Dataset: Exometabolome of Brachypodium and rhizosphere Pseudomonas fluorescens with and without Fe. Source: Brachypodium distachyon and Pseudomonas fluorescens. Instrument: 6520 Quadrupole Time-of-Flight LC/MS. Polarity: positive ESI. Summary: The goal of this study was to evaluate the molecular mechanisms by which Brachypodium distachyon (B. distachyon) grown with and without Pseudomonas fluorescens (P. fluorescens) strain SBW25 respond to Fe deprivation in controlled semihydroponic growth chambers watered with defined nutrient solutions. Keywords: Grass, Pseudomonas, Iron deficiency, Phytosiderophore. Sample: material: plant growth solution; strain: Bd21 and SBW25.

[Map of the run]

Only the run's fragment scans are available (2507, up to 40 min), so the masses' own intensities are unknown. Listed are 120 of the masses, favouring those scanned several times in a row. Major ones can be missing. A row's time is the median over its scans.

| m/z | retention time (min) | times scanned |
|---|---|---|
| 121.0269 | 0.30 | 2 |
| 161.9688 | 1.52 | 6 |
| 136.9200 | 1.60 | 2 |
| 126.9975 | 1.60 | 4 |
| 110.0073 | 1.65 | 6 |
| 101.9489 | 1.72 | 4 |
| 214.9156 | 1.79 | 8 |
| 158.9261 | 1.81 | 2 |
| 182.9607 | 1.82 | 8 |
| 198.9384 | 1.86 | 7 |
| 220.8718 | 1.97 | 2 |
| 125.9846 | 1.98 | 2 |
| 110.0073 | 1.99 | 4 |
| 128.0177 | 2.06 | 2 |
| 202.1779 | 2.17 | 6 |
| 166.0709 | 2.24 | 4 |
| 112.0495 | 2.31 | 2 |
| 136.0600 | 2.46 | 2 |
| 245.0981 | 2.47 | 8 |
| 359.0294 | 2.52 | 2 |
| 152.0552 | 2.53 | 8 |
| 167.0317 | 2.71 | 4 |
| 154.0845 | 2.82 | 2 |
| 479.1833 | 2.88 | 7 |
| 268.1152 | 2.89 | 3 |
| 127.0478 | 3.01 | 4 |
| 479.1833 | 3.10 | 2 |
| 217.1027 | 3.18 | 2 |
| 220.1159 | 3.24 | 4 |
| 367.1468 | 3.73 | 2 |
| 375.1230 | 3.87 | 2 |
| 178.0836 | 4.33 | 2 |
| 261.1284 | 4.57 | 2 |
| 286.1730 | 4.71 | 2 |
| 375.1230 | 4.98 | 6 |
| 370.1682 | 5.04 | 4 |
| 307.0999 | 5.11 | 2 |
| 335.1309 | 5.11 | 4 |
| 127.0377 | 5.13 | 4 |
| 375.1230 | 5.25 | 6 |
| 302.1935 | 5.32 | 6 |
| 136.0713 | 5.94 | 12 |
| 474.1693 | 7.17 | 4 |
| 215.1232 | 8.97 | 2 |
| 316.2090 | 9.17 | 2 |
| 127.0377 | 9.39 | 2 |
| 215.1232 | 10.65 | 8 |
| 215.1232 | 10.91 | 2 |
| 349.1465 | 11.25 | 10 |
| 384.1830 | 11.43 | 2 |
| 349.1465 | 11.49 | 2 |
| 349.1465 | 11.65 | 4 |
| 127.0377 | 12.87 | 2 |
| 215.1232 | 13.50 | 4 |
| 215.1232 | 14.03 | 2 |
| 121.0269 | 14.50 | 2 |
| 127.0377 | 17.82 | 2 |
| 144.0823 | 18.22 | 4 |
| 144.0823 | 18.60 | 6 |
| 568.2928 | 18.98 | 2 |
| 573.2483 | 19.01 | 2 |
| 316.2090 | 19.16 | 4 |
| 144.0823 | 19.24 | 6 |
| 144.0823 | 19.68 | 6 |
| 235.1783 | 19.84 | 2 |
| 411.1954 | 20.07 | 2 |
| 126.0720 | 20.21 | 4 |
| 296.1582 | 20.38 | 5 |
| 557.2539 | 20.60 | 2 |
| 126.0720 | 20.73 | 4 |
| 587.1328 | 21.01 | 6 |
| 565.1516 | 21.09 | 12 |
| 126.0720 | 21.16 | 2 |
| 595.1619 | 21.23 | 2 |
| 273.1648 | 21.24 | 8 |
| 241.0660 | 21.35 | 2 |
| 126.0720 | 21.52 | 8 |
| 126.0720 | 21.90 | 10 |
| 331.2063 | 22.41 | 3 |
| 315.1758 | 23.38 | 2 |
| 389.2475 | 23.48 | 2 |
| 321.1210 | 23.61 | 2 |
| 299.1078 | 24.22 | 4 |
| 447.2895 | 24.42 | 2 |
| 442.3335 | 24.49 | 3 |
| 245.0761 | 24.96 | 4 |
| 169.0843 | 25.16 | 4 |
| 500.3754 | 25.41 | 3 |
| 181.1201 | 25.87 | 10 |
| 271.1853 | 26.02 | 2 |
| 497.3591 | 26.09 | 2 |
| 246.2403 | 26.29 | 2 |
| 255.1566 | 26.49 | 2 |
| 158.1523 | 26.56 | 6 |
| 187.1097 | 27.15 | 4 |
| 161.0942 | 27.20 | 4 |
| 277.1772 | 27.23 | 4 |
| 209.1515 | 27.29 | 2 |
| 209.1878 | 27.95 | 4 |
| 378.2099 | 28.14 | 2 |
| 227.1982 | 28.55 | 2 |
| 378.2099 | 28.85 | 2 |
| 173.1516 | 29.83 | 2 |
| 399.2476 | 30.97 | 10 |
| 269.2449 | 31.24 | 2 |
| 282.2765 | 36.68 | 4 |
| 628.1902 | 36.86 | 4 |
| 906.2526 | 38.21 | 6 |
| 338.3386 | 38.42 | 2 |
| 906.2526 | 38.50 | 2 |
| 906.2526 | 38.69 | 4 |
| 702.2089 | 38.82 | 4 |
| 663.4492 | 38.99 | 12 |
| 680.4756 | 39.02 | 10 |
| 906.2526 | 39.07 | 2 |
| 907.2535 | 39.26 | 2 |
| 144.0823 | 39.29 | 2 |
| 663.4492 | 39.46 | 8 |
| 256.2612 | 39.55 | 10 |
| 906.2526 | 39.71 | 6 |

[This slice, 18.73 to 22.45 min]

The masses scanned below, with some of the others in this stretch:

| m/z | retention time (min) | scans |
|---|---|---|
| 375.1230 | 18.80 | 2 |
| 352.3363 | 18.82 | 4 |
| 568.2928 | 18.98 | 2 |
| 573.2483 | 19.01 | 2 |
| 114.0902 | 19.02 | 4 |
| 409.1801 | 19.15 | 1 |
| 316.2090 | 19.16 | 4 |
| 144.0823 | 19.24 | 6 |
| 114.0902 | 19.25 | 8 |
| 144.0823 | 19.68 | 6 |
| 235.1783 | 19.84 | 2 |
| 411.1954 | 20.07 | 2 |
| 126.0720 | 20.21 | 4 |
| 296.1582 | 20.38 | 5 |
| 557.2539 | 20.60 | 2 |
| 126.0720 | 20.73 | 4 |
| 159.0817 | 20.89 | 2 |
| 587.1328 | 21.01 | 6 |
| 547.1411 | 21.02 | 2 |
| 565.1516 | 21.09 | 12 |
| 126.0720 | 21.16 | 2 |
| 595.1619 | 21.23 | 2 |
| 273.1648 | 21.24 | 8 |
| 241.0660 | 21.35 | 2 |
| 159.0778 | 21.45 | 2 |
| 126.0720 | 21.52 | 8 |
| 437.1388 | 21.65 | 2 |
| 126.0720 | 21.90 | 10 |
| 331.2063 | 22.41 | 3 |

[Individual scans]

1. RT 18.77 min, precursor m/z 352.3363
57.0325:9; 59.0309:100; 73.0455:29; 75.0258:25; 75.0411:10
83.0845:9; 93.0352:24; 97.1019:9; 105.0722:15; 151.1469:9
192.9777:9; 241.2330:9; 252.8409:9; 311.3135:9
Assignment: Small ions: 151.1469 C11H19+, 83.0845 C6H11+, 57.0325 C3H5O+.

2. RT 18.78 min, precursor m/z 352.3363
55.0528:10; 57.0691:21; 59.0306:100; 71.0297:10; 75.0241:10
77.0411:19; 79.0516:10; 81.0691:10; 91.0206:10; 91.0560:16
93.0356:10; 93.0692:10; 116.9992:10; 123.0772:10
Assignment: Small ions: 93.0692 C7H9+, 81.0691 C6H9+, 57.0691 C4H9+, 55.0528 C4H7+.

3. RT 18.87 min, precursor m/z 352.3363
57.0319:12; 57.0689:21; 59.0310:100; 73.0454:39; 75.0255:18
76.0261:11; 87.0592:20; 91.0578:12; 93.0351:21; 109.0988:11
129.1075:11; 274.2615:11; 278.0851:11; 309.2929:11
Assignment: Small ions: 57.0689 C4H9+.

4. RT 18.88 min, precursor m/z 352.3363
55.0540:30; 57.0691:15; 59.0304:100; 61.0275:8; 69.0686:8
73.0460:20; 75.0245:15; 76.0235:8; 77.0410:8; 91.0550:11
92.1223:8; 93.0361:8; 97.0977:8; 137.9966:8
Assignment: Small ions: 69.0686 C5H9+, 61.0275 C2H5O2+, 57.0691 C4H9+, 55.0540 C4H7+.

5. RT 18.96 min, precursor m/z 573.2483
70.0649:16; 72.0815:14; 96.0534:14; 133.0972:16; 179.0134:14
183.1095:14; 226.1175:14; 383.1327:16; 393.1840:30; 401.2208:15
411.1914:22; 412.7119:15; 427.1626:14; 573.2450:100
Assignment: Neutral losses: C6H12O6 to 393.1840. Small ions: 70.0649 C4H8N+.

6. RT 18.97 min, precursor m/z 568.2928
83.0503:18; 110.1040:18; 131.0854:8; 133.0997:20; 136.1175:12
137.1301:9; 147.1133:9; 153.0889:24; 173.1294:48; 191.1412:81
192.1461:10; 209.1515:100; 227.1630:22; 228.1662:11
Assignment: Best ion formula, uncertain: C25H46NO13+. This scan alone may not settle the call. (p = 0.80).
Possible structures for C25H42O13 [M+NH4]+ (probability): CC(C=CC12OC1(C)CC(OC1OC(CO)C(O)C(O)C1O)CC2(C)C)OC1OC(CO)C(O)C(O)C1O 0.13; none of these 0.87

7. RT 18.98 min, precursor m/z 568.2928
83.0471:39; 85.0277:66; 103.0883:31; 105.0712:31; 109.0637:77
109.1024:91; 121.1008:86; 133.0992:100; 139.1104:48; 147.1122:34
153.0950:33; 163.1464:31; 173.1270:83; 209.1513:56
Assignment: Best ion formula, uncertain: C25H46NO13+.

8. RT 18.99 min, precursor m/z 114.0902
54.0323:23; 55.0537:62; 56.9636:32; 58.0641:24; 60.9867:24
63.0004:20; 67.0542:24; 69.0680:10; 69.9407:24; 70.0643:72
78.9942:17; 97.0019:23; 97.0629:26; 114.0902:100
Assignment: Likely formula C6H11NO ([M+H]+, ion C6H12NO+). (p = 0.91).
Possible structures for C6H11NO [M+H]+ (probability): Caprolactam, OC1=NCCCCC1 0.34; 2,4,5-trimethyl-2,5-dihydro-1,3-oxazole, CC1=NC(C)OC1C 0.12; 1-amino-2,2-dimethylcyclopropane-1-carbaldehyde, CC1(C)CC1(N)C=O 0.05; none of these 0.49

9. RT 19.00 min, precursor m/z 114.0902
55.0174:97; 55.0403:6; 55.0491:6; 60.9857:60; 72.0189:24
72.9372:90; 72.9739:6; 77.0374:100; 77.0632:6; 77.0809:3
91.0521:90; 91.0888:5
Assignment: Best ion formula, uncertain: C6H12NO+. Some main peaks are unassigned, so the spectrum may be mixed.

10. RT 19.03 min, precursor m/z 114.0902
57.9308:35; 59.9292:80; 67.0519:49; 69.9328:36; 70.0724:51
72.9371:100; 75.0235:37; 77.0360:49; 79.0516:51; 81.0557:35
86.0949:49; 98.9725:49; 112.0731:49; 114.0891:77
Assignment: Best ion formula, uncertain: C6H12NO+. Some main peaks are unassigned, so the spectrum may be mixed.

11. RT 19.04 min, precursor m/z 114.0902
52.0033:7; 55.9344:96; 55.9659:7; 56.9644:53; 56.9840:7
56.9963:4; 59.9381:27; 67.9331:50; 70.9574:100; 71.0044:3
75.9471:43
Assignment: Best ion formula, uncertain: C6H12NO+. This scan alone may not settle the call. Some main peaks are unassigned, so the spectrum may be mixed.

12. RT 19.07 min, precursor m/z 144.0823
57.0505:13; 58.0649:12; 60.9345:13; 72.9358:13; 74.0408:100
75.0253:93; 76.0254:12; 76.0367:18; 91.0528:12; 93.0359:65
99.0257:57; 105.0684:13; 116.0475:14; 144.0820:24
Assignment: Neutral losses: C2H7N to 99.0257. Small ions: 58.0649 C3H8N+.

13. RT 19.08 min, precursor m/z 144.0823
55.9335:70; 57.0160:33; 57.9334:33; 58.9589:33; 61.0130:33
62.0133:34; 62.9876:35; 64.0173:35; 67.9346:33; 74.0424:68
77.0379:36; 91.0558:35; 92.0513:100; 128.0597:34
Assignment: Not annotated.

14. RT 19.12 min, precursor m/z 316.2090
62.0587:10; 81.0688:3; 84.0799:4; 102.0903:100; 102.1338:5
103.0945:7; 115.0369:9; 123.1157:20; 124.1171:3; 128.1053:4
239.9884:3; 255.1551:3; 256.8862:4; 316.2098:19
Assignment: Likely formula C16H29NO5 ([M+H]+, ion C16H30NO5+). This scan alone may not settle the call. (p = 0.83)

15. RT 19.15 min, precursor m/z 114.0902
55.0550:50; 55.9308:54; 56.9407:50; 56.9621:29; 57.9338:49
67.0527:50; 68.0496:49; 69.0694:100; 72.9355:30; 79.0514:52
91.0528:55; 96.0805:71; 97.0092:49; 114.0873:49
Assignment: Likely formula C6H11NO ([M+H]+, ion C6H12NO+).

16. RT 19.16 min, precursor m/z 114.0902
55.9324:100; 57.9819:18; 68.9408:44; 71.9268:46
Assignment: Likely inorganic or metal-containing ion. (p = 0.80)

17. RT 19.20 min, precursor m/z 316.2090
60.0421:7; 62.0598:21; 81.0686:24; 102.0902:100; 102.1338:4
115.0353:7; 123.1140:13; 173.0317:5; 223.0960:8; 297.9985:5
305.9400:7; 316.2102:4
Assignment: Likely formula C16H29NO5 ([M+H]+, ion C16H30NO5+). This scan alone may not settle the call. (p = 0.73)

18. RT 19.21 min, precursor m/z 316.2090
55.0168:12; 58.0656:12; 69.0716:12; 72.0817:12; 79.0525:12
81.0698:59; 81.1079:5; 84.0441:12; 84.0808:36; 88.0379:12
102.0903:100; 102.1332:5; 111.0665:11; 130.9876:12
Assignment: Likely formula C16H29NO5 ([M+H]+, ion C16H30NO5+). (p = 0.71).
Possible structures for C16H29NO5 [M+H]+ (probability): COC(=O)CCC(=O)OCCN1C(C)(C)CC(O)CC1(C)C 0.18; COC(=O)CCC(=O)OC1CC(C)(C)N(CCO)C(C)(C)C1 (in silico) 0.08; C=C(CC(=O)OC)OOCCN1C(C)(C)CC(O)CC1(C)C 0.06; none of these 0.68

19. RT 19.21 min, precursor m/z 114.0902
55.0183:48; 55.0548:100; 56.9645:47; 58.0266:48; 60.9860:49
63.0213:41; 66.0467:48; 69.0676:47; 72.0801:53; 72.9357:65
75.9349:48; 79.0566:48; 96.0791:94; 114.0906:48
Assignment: Likely formula C6H11NO ([M+H]+, ion C6H12NO+). Some main peaks are unassigned, so the spectrum may be mixed.

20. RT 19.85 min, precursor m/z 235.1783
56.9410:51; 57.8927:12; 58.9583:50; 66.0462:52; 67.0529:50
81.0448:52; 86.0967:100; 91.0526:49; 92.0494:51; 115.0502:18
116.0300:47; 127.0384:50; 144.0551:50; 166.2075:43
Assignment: Peaks explained: 92.0494 C6H6N+, 91.0526 C7H7+, 86.0967 C5H12N+, 81.0448 C4H5N2+, 67.0529 C5H7+. Likely formula C14H22N2O ([M+H]+, ion C14H23N2O+). (p = 0.71)

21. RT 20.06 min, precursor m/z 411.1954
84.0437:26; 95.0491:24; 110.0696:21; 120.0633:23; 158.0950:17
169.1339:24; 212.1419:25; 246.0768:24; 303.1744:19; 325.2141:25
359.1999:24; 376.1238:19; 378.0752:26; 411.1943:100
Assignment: Small ions: 158.0950 C11H12N+, 110.0696 C5H8N3+, 95.0491 C6H7O+, 84.0437 C4H6NO+.

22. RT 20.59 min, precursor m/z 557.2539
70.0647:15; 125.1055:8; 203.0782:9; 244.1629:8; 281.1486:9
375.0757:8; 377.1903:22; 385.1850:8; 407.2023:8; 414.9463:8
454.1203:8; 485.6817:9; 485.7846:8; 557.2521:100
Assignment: Neutral losses: C6H12O6 to 377.1903. Small ions: 125.1055 C7H13N2+, 70.0647 C4H8N+.

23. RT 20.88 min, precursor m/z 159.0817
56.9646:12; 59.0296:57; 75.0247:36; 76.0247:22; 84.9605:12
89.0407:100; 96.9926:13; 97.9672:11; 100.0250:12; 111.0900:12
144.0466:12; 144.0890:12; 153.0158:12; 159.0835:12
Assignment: Small ions: 111.0900 C6H11N2+.

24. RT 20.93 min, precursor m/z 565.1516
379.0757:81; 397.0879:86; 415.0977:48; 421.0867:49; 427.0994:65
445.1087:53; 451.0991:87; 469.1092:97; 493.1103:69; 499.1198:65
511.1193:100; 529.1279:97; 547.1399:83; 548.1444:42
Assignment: Isoschaftoside, O=c1cc(-c2ccc(O)cc2)oc2c(C3OC(CO)C(O)C(O)C3O)c(O)c(C3OCC(O)C(O)C3O)c(O)c12 or a close isomer (C26H28O14, [M+H]+). (p = 0.98)

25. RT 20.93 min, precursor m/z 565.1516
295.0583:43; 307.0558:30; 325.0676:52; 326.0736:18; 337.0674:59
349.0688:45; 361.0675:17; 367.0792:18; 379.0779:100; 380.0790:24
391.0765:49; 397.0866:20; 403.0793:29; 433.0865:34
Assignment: Peaks explained: 337.0674 C19H13O6+, 325.0676 C18H13O6+, 295.0583 C17H11O5+. Formula C26H28O14, ion [M+H]+. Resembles Isoschaftoside (O=c1cc(-c2ccc(O)cc2)oc2c(C3OC(CO)C(O)C(O)C3O)c(O)c(C3OCC(O)C(O)C3O)c(O)c12) but not peak for peak; possibly an isomer. The isomer Schaftoside (O=c1cc(-c2ccc(O)cc2)oc2c(C3OCC(O)C(O)C3O)c(O)c(C3OC(CO)C(O)C(O)C3O)c(O)c12) fits about as well.

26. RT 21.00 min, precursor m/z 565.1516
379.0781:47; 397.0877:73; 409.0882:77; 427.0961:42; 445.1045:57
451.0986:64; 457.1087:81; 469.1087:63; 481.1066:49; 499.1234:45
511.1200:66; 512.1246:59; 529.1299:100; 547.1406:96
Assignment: Tentatively Isoschaftoside, O=c1cc(-c2ccc(O)cc2)oc2c(C3OC(CO)C(O)C(O)C3O)c(O)c(C3OCC(O)C(O)C3O)c(O)c12 or a related isomer (C26H28O14, [M+H]+). (p = 0.51)

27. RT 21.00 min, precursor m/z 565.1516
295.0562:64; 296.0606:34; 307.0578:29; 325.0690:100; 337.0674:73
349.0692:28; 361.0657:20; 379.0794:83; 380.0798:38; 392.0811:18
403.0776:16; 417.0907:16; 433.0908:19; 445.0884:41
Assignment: Peaks explained: 445.0884 C25H17O8+, 433.0908 C24H17O8+, 337.0674 C19H13O6+, 325.0690 C18H13O6+, 307.0578 C18H11O5+, 295.0562 C17H11O5+. Formula C26H28O14, ion [M+H]+. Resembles Isoschaftoside (O=c1cc(-c2ccc(O)cc2)oc2c(C3OC(CO)C(O)C(O)C3O)c(O)c(C3OCC(O)C(O)C3O)c(O)c12) but not peak for peak; possibly an isomer. Alternative with the same formula: Schaftoside (O=c1cc(-c2ccc(O)cc2)oc2c(C3OCC(O)C(O)C3O)c(O)c(C3OC(CO)C(O)C(O)C3O)c(O)c12).

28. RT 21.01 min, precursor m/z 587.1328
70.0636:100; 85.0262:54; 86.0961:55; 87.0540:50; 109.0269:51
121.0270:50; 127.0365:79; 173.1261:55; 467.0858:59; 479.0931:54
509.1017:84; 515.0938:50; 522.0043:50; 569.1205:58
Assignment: Level 4: C31H16F2N8O3 | [M+H]+.

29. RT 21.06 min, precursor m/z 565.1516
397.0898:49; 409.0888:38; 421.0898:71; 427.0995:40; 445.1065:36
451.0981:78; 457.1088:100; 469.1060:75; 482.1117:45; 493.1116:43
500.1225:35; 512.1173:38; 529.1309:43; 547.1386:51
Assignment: Likely formula C26H28O14 ([M+H]+, ion C26H29O14+). (p = 0.92).
Possible structures for C26H28O14 [M+H]+ (probability): Schaftoside, O=c1cc(-c2ccc(O)cc2)oc2c(C3OCC(O)C(O)C3O)c(O)c(C3OC(CO)C(O)C(O)C3O)c(O)c12 0.12; Isoschaftoside, O=c1cc(-c2ccc(O)cc2)oc2c(C3OC(CO)C(O)C(O)C3O)c(O)c(C3OCC(O)C(O)C3O)c(O)c12 0.10; none of these 0.78

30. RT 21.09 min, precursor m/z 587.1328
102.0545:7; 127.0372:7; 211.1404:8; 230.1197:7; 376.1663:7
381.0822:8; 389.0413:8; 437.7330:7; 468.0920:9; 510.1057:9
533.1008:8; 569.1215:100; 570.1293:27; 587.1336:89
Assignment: Assigned ions: 569.1215 C26H26NaO13+, 127.0372 C6H7O3+. Likely formula C26H28O14 ([M+Na]+, ion C26H28NaO14+). (p = 0.76)

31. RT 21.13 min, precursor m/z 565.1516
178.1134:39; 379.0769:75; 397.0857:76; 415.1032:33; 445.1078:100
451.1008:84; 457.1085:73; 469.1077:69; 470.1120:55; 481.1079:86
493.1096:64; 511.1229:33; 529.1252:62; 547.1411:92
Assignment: Neutral losses: H2O (water) to 547.1411. [M+H]+ of C26H28O14. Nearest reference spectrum Schaftoside, O=c1cc(-c2ccc(O)cc2)oc2c(C3OCC(O)C(O)C3O)c(O)c(C3OC(CO)C(O)C(O)C3O)c(O)c12; the fit is partial, so an isomer is as likely.

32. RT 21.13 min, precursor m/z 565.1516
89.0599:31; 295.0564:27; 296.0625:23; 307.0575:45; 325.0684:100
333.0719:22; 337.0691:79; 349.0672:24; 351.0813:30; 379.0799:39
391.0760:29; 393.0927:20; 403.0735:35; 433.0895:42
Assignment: Schaftoside, O=c1cc(-c2ccc(O)cc2)oc2c(C3OCC(O)C(O)C3O)c(O)c(C3OC(CO)C(O)C(O)C3O)c(O)c12 or a close isomer (C26H28O14, [M+H]+). (p = 0.96).
Possible structures for C26H28O14 [M+H]+ (probability): Schaftoside, O=c1cc(-c2ccc(O)cc2)oc2c(C3OCC(O)C(O)C3O)c(O)c(C3OC(CO)C(O)C(O)C3O)c(O)c12 0.45; Isoschaftoside, O=c1cc(-c2ccc(O)cc2)oc2c(C3OC(CO)C(O)C(O)C3O)c(O)c(C3OCC(O)C(O)C3O)c(O)c12 0.30; Apigenin 6-C-glucoside 8-C-arabinoside, O=c1cc(-c2ccc(O)cc2)oc2c(C3OC(CO)C(O)C3O)c(O)c(C3OC(CO)C(O)C(O)C3O)c(O)c12 0.06; O=c1cc(-c2ccc(O)cc2)oc2c(C3OC(CO)C(O)C(O)C3O)c(O)c(C3OC(CO)C(O)C3O)c(O)c12 0.05; O=c1c(C2OCC(O)C(O)C2O)c(-c2ccc(O)cc2)oc2cc(O)c(C3OC(CO)C(O)C(O)C3O)c(O)c12 0.04; none of these 0.10

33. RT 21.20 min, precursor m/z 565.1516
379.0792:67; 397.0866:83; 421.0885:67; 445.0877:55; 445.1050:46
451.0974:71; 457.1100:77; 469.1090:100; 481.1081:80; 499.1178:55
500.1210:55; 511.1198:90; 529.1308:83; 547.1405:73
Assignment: Isoschaftoside, O=c1cc(-c2ccc(O)cc2)oc2c(C3OC(CO)C(O)C(O)C3O)c(O)c(C3OCC(O)C(O)C3O)c(O)c12 or a close isomer (C26H28O14, [M+H]+). (p = 0.96)

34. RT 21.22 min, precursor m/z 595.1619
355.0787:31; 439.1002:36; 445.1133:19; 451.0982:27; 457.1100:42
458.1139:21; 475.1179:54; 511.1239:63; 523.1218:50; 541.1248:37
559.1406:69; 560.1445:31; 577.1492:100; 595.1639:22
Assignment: Assigned product ions: 577.1492 C27H29O14+, 559.1406 C27H27O13+. The ion is C27H31O15+. (p = 1.00)

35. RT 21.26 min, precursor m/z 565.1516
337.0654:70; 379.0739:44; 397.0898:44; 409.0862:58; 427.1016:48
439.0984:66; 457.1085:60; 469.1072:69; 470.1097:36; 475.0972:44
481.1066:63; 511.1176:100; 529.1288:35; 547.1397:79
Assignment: Assigned ions: 547.1397 C26H27O13+, 511.1176 C26H23O11+. Schaftoside, O=c1cc(-c2ccc(O)cc2)oc2c(C3OCC(O)C(O)C3O)c(O)c(C3OC(CO)C(O)C(O)C3O)c(O)c12 or a close isomer (C26H28O14, [M+H]+). (p = 0.94).
Possible structures for C26H28O14 [M+H]+ (probability): Schaftoside, O=c1cc(-c2ccc(O)cc2)oc2c(C3OCC(O)C(O)C3O)c(O)c(C3OC(CO)C(O)C(O)C3O)c(O)c12 0.45; Isoschaftoside, O=c1cc(-c2ccc(O)cc2)oc2c(C3OC(CO)C(O)C(O)C3O)c(O)c(C3OCC(O)C(O)C3O)c(O)c12 0.24; Apigenin 6-C-glucoside 8-C-arabinoside, O=c1cc(-c2ccc(O)cc2)oc2c(C3OC(CO)C(O)C3O)c(O)c(C3OC(CO)C(O)C(O)C3O)c(O)c12 0.10; O=c1c(C2OCC(O)C(O)C2O)c(-c2ccc(O)cc2)oc2cc(O)c(C3OC(CO)C(O)C(O)C3O)c(O)c12 0.07; O=c1c(C2OCC(O)C(O)C2O)c(-c2ccc(O)cc2)oc2c(C3OC(CO)C(O)C(O)C3O)c(O)cc(O)c12 0.03; none of these 0.11

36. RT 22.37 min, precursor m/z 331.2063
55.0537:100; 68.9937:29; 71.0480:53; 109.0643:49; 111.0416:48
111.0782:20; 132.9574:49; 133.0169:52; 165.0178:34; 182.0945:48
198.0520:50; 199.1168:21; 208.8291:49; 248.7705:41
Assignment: Small ions: 109.0643 C7H9O+, 55.0537 C4H7+.

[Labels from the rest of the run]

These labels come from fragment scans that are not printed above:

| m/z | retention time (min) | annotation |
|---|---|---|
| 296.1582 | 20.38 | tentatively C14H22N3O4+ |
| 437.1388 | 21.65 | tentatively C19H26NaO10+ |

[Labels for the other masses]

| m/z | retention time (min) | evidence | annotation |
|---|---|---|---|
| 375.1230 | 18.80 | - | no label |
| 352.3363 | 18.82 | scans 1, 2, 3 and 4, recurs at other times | no label (perhaps background, or a peak's tail) |
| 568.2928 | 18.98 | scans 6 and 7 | tentatively C25H46NO13+ |
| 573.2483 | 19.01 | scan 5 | no label |
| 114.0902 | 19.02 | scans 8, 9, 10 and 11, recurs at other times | probably C6H11NO [M+H]+ (perhaps background, or a peak's tail) |
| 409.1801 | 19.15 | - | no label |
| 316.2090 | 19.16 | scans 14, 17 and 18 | probably C16H29NO5 [M+H]+ |
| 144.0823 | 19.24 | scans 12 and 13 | no label |
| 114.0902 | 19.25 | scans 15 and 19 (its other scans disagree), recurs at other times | probably C6H11NO [M+H]+ (perhaps background, or a peak's tail) |
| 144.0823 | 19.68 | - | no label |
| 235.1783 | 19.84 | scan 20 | probably C14H22N2O [M+H]+ |
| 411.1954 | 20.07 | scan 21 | no label |
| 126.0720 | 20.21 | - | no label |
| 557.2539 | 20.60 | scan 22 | no label |
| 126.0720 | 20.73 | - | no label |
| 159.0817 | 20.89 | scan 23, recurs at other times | no label (perhaps background, or a peak's tail) |
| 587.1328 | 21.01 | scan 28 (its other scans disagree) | probably C31H16F2N8O3 [M+H]+ |
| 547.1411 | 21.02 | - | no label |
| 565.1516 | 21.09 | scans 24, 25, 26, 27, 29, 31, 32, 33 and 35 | Isoschaftoside or an isomer, C26H28O14 [M+H]+ |
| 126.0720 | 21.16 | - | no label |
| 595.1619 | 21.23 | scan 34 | C27H31O15+ |
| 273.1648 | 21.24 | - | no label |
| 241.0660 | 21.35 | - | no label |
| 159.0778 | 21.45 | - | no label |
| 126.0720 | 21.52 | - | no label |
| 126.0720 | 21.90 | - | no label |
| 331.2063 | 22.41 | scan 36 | no label |